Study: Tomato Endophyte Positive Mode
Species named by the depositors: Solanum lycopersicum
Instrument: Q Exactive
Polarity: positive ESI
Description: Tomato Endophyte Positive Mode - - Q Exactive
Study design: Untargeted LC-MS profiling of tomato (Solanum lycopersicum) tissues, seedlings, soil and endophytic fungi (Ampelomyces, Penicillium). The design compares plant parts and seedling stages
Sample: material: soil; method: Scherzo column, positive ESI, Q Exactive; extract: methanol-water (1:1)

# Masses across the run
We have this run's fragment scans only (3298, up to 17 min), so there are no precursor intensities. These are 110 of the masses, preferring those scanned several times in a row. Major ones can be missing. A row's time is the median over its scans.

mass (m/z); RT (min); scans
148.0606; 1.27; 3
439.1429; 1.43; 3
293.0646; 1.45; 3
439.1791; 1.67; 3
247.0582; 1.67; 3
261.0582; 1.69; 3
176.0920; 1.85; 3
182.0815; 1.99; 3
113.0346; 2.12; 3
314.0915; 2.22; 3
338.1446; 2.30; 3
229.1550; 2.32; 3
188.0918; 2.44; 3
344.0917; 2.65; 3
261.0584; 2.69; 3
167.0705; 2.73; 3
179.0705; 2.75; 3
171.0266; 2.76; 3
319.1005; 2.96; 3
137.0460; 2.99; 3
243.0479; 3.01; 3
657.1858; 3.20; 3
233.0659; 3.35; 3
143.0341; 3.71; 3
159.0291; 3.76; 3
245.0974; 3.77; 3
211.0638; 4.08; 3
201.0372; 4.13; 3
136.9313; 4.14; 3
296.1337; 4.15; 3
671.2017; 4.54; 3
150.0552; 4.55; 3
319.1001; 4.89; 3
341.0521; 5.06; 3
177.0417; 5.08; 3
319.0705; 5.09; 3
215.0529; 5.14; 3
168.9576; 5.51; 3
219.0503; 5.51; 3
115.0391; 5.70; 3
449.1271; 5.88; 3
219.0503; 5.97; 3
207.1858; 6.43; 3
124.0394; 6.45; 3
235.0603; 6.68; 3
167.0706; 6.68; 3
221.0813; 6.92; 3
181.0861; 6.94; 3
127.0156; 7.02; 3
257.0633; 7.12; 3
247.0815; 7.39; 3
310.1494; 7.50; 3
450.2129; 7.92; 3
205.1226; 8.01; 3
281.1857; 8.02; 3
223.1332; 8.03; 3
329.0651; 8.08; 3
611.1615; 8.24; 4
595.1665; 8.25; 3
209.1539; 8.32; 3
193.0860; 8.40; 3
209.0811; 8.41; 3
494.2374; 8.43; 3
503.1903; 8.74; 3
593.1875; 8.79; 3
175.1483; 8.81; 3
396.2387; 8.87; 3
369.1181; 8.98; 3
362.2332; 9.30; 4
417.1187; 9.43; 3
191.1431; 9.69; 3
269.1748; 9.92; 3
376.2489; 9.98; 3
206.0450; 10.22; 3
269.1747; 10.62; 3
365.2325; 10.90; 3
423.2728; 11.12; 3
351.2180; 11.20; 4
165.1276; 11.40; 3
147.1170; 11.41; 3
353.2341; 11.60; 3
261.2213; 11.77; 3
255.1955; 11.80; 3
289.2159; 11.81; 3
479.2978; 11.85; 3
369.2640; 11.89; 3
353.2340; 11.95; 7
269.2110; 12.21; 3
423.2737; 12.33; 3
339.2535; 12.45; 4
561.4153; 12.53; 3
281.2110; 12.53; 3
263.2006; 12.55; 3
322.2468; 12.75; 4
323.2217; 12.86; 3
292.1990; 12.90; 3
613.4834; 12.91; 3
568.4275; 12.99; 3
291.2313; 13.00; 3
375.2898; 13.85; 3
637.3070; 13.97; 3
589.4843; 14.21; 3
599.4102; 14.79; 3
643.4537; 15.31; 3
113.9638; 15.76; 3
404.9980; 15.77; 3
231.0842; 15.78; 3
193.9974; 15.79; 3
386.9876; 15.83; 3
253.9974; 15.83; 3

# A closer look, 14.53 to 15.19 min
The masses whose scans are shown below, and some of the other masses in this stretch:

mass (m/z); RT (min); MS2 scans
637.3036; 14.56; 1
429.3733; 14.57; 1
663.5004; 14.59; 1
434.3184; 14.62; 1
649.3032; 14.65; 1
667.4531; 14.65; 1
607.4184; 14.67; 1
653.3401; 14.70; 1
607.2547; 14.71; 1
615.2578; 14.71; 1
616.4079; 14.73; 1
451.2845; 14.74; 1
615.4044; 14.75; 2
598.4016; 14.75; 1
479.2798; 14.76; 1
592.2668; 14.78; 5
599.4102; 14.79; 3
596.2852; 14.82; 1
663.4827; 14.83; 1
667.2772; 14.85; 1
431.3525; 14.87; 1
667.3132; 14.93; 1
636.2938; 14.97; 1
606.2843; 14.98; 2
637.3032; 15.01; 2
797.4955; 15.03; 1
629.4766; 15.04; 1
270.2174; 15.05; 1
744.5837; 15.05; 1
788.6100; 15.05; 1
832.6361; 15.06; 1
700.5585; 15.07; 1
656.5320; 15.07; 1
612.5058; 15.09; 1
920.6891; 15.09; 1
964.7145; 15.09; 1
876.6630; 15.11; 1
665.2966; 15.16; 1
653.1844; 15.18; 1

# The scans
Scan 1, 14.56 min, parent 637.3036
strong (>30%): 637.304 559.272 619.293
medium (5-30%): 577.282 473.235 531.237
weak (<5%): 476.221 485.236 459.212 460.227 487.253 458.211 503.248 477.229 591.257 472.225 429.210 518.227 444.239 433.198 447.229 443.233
Best ion formula, uncertain: C37H41N4O6+. A better scan would help confirm this.
Annotated peaks: 444.239 = C25H34NO6+ (C12H7N3 lost); 447.229 = C27H31N2O4+ (C10H10N2O2 lost); 460.227 = C32H30NO2+ (C5H11N3O4 lost); 518.227 = C29H32N3O6+ (C8H9N lost); 531.237 = C30H33N3O6+•; 559.272 = C35H35N4O3+ (C2H6O3 lost); 577.282 = C35H37N4O4+ (C2H4O2 lost); 619.293 = C37H39N4O5+ (H2O lost); 637.304 = precursor

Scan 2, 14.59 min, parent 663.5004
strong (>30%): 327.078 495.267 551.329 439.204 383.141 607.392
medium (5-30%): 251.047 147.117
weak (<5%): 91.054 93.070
Best ion formula, uncertain: C39H68NO7+. The selected precursor is its M+1 isotope peak.

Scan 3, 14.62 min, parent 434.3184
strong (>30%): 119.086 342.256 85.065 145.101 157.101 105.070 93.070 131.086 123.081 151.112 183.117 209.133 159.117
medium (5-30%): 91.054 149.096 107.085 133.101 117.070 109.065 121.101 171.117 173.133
Fragments with one fitting formula: 173.133 C13H17+, 171.117 C13H15+, 159.117 C12H15+, 157.101 C12H13+, 151.112 C10H15O+, 149.096 C10H13O+, 145.101 C11H13+, 133.101 C10H13+, 131.086 C10H11+, 123.081 C8H11O+, 121.101 C9H13+, 119.086 C9H11+, 117.070 C9H9+, 109.065 C7H9O+, 107.085 C8H11+, 105.070 C8H9+, 93.070 C7H9+, 91.054 C7H7+, 85.065 C5H9O+. Often a marker: 91.054 (benzyl or tropylium); isomers are possible. Candidate ion formulas, none certain: C26H45NO2P+ 0.14.

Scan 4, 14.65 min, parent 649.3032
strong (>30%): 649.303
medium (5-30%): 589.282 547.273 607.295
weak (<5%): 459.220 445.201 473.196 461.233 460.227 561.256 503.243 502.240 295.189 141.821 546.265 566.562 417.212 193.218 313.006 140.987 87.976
Mass differences fit C2H2O to 607.295, C2H4O2 to 589.282.

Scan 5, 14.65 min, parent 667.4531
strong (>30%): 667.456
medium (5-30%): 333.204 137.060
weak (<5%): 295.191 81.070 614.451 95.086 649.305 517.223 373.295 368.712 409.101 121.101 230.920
Fragments with one fitting formula: 121.101 C9H13+, 95.086 C7H11+, 81.070 C6H9+. Candidate ion formulas, none certain: C39H64NaO7+ 0.17.

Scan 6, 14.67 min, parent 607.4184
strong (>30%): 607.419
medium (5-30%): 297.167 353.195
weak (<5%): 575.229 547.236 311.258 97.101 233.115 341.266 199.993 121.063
Fragments with one fitting formula: 97.101 C7H13+. Candidate ion formulas, none certain: C33H60NaO8+ 0.48.

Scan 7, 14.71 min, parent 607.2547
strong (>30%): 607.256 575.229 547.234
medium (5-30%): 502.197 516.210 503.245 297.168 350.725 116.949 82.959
Ion C35H35N4O6+, likely [M+H]+ of C35H34N4O6; structure open. A better scan would help confirm this.
Annotated peaks: 297.168 = C14H23N3O4+•; 502.197 = C28H28N3O6+ (C7H7N lost); 547.234 = C33H31N4O4+ (C2H4O2 lost); 575.229 = C34H31N4O5+ (CH4O lost); 607.256 = precursor

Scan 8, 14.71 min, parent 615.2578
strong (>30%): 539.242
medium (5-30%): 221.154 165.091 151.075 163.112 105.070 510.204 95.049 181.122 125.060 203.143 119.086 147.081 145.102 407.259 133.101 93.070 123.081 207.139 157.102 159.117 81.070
Fragments with one fitting formula: 163.112 C11H15O+, 159.117 C12H15+, 157.102 C12H13+, 145.102 C11H13+, 133.101 C10H13+, 125.060 C7H9O2+, 123.081 C8H11O+, 119.086 C9H11+, 105.070 C8H9+, 95.049 C6H7O+, 93.070 C7H9+, 81.070 C6H9+. Candidate ion formulas, none certain: C36H39O9+ 0.19; C29H44O12P+ 0.13.

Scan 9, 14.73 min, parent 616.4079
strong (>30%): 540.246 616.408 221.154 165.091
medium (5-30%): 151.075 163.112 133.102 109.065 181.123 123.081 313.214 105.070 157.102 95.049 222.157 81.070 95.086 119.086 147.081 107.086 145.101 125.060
Fragments with one fitting formula: 163.112 C11H15O+, 157.102 C12H13+, 145.101 C11H13+, 133.102 C10H13+, 125.060 C7H9O2+, 123.081 C8H11O+, 119.086 C9H11+, 109.065 C7H9O+, 107.086 C8H11+, 105.070 C8H9+, 95.086 C7H11+, 95.049 C6H7O+, 81.070 C6H9+.

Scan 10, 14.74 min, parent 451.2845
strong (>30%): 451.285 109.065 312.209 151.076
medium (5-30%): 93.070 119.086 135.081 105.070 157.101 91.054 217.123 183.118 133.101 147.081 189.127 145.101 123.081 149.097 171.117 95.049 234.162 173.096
Best ion formula, uncertain: C29H39O4+.
Annotated peaks: 91.054 = C7H7+; 93.070 = C7H9+; 95.049 = C6H7O+; 105.070 = C8H9+; 109.065 = C7H9O+; 119.086 = C9H11+; 123.081 = C8H11O+; 133.101 = C10H13+; 135.081 = C9H11O+; 145.101 = C11H13+; 147.081 = C10H11O+; 149.097 = C10H13O+; 151.076 = C9H11O2+; 157.101 = C12H13+; 171.117 = C13H15+; 173.096 = C12H13O+; 183.118 = C14H15+; 189.127 = C13H17O+; 217.123 = C14H17O2+; 234.162 = C15H22O2+•; 312.209 = C21H28O2+•; 451.285 = precursor

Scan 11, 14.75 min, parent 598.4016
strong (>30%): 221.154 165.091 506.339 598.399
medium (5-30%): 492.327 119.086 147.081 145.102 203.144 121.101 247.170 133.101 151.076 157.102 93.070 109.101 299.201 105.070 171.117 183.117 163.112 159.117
Fragments with one fitting formula: 171.117 C13H15+, 163.112 C11H15O+, 159.117 C12H15+, 157.102 C12H13+, 145.102 C11H13+, 133.101 C10H13+, 121.101 C9H13+, 119.086 C9H11+, 109.101 C8H13+, 105.070 C8H9+, 93.070 C7H9+.

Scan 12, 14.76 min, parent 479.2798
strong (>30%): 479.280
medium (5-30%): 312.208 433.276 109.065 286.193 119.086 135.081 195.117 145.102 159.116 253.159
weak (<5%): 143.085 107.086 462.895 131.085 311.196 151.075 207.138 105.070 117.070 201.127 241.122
Best ion formula, uncertain: C30H39O5+.
Annotated peaks: 105.070 = C8H9+; 107.086 = C8H11+; 109.065 = C7H9O+; 117.070 = C9H9+; 119.086 = C9H11+; 131.085 = C10H11+; 135.081 = C9H11O+; 143.085 = C11H11+; 145.102 = C11H13+; 151.075 = C9H11O2+; 195.117 = C15H15+; 201.127 = C14H17O+; 207.138 = C13H19O2+; 241.122 = C16H17O2+; 253.159 = C18H21O+; 286.193 = C19H26O2+•; 312.208 = C21H28O2+•; 479.280 = precursor

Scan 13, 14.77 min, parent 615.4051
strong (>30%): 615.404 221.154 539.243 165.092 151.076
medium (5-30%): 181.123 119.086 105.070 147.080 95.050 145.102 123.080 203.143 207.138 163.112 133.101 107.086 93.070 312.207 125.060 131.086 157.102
Fragments with one fitting formula: 157.102 C12H13+, 145.102 C11H13+, 133.101 C10H13+, 131.086 C10H11+, 125.060 C7H9O2+, 119.086 C9H11+, 107.086 C8H11+, 105.070 C8H9+, 95.050 C6H7O+, 93.070 C7H9+.

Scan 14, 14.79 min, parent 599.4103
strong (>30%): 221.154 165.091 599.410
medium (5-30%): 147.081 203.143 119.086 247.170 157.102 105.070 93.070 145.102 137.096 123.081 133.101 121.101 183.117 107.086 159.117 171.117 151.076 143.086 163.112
Best ion formula, uncertain: C40H55O4+.
Annotated peaks: 93.070 = C7H9+; 105.070 = C8H9+; 107.086 = C8H11+; 119.086 = C9H11+; 121.101 = C9H13+; 123.081 = C8H11O+; 133.101 = C10H13+; 137.096 = C9H13O+; 143.086 = C11H11+; 145.102 = C11H13+; 147.081 = C10H11O+; 151.076 = C9H11O2+; 157.102 = C12H13+; 159.117 = C12H15+; 163.112 = C11H15O+; 165.091 = C10H13O2+; 171.117 = C13H15+; 183.117 = C14H15+; 203.143 = C14H19O+; 221.154 = C14H21O2+; 247.170 = C16H23O2+; 599.410 = precursor

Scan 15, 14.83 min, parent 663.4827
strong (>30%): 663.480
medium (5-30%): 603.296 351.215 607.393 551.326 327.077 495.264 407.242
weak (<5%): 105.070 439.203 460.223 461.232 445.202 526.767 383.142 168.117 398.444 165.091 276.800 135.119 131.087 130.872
Composition C37H68NaO8+; not identified further. A better scan would help confirm this.

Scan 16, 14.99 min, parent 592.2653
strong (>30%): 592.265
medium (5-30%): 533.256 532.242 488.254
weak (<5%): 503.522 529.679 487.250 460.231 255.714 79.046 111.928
Precursor ion composition C31H33F3N7O2+; no structure assigned.
Annotated peaks: 487.250 = C29H32FN4O2+ (C2HF2N3 lost); 532.242 = C29H29F3N7+ (C2H4O2 lost); 592.265 = precursor

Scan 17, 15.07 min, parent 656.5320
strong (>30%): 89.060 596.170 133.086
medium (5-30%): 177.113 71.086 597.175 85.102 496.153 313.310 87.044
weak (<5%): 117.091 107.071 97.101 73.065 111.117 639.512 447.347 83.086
Tentatively CCCCCCCCCCCCCCCCOCCOCCOCCOCCOCCOCCOCCOCCOCCO or a related isomer (C34H70O10, [M+NH4]+). Likely class: Organooxygen compounds.
Possible structures for C34H70O10 [M+NH4]+ (probability): CCCCCCCCCCCCCCCCOCCOCCOCCOCCOCCOCCOCCOCCOCCO: 0.40; other: 0.60
Annotated peaks: 71.086 = C5H11+; 73.065 = C4H9O+; 85.102 = C6H13+; 87.044 = C4H7O2+; 97.101 = C7H13+; 107.071 = C4H11O3+; 117.091 = C6H13O2+; 313.310 = C20H41O2+

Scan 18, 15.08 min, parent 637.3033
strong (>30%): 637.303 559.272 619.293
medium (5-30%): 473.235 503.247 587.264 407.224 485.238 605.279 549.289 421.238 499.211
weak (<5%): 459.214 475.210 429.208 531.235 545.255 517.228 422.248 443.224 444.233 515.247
Ion C37H41N4O6+, likely [M+H]+ of C37H40N4O6; structure open. Likely class: Tetrapyrroles and derivatives.
Annotated peaks: 422.248 = C30H32NO+; 444.233 = C32H30NO+ (C5H11N3O5 lost); 473.235 = C31H29N4O+ (C6H12O5 lost); 485.238 = C25H33N4O6+ (C12H8 lost); 545.255 = C34H33N4O3+ (C3H8O3 lost); 559.272 = C35H35N4O3+ (C2H6O3 lost); 587.264 = C36H35N4O4+; 605.279 = C36H37N4O5+ (CH4O lost); 619.293 = C37H39N4O5+ (H2O lost); 637.303 = precursor

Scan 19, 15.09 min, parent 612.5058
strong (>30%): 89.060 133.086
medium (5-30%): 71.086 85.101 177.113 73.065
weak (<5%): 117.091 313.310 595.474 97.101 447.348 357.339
Tentatively CCCCCCCCCCCCCCCCOCCOCCOCCOCCOCCOCCOCCOCCO or a related isomer (C32H66O9, [M+NH4]+). Likely class: Organooxygen compounds.
Annotated peaks: 71.086 = C5H11+; 73.065 = C4H9O+; 85.101 = C6H13+; 117.091 = C6H13O2+; 313.310 = C20H41O2+

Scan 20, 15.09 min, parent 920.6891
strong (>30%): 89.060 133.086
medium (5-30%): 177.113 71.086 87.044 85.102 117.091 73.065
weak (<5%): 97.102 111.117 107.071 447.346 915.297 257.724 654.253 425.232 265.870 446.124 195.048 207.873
Tentatively CCCCCCCCCCCCCCCCOCCOCCOCCOCCOCCOCCOCCOCCOCCOCCOCCOCCOCCOCCOCCO or a related isomer (C46H94O16, [M+NH4]+). Likely class: Organooxygen compounds.
Possible structures for C46H94O16 [M+NH4]+ (probability): CCCCCCCCCCCCCCCCOCCOCCOCCOCCOCCOCCOCCOCCOCCOCCOCCOCCOCCOCCOCCO: 0.37; other: 0.63
Annotated peaks: 71.086 = C5H11+; 73.065 = C4H9O+; 85.102 = C6H13+; 87.044 = C4H7O2+; 89.060 = C4H9O2+; 97.102 = C7H13+; 107.071 = C4H11O3+; 111.117 = C8H15+; 117.091 = C6H13O2+; 133.086 = C6H13O3+; 177.113 = C8H17O4+; 447.346 = C28H47O4+

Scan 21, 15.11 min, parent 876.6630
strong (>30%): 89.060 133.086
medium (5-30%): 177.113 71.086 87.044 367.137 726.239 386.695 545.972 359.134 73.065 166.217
Tentatively CCCCCCCCCCCCCCCCOCCOCCOCCOCCOCCOCCOCCOCCOCCOCCOCCOCCOCCOCCO or a related isomer (C44H90O15, [M+NH4]+). Likely class: Organooxygen compounds.
Annotated peaks: 71.086 = C5H11+; 73.065 = C4H9O+; 87.044 = C4H7O2+; 89.060 = C4H9O2+; 133.086 = C6H13O3+; 177.113 = C8H17O4+; 359.134 = C16H23O9+

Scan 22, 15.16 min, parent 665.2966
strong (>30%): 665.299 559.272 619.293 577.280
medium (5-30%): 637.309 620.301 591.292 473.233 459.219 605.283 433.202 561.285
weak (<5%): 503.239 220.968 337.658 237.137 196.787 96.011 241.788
Mass differences fit CH2O2 to 619.293.

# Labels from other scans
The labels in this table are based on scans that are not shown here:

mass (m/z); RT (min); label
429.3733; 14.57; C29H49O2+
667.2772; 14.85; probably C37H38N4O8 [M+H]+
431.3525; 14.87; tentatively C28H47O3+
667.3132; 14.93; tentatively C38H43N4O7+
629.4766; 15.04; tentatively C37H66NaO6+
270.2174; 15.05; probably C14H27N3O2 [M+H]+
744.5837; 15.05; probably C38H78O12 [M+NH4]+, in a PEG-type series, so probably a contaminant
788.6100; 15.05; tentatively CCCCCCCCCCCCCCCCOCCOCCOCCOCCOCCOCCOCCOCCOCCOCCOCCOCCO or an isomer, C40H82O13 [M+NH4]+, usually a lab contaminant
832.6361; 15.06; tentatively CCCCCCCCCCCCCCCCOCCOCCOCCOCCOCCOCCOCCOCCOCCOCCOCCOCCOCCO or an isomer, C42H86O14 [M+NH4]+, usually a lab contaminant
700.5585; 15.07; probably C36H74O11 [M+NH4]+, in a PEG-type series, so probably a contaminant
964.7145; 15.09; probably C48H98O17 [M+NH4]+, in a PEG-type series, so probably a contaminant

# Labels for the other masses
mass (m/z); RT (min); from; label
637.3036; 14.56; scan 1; tentatively C37H41N4O6+
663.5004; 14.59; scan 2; perhaps an isotope peak of C39H68NO7+
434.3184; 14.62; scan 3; unlabelled
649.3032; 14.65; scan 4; unlabelled
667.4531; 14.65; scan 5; unlabelled
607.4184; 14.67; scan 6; unlabelled
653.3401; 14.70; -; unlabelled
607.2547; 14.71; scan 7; probably C35H34N4O6 [M+H]+
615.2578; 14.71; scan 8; unlabelled
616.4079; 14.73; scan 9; unlabelled
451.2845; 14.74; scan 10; tentatively C29H39O4+
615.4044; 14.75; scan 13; unlabelled
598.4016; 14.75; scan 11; unlabelled
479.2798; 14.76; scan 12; tentatively C30H39O5+
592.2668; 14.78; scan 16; C31H33F3N7O2+
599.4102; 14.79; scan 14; tentatively C40H55O4+
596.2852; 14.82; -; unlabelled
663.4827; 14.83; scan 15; probably C37H68NaO8+
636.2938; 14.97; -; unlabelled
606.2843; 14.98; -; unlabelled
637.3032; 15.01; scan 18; probably C37H40N4O6 [M+H]+
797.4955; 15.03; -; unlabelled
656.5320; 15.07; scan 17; tentatively CCCCCCCCCCCCCCCCOCCOCCOCCOCCOCCOCCOCCOCCOCCO or an isomer, C34H70O10 [M+NH4]+, usually a lab contaminant
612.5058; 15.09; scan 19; tentatively CCCCCCCCCCCCCCCCOCCOCCOCCOCCOCCOCCOCCOCCO or an isomer, C32H66O9 [M+NH4]+, usually a lab contaminant
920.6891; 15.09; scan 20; tentatively CCCCCCCCCCCCCCCCOCCOCCOCCOCCOCCOCCOCCOCCOCCOCCOCCOCCOCCOCCOCCO or an isomer, C46H94O16 [M+NH4]+, usually a lab contaminant
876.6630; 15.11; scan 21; tentatively CCCCCCCCCCCCCCCCOCCOCCOCCOCCOCCOCCOCCOCCOCCOCCOCCOCCOCCOCCO or an isomer, C44H90O15 [M+NH4]+, usually a lab contaminant
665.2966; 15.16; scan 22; unlabelled
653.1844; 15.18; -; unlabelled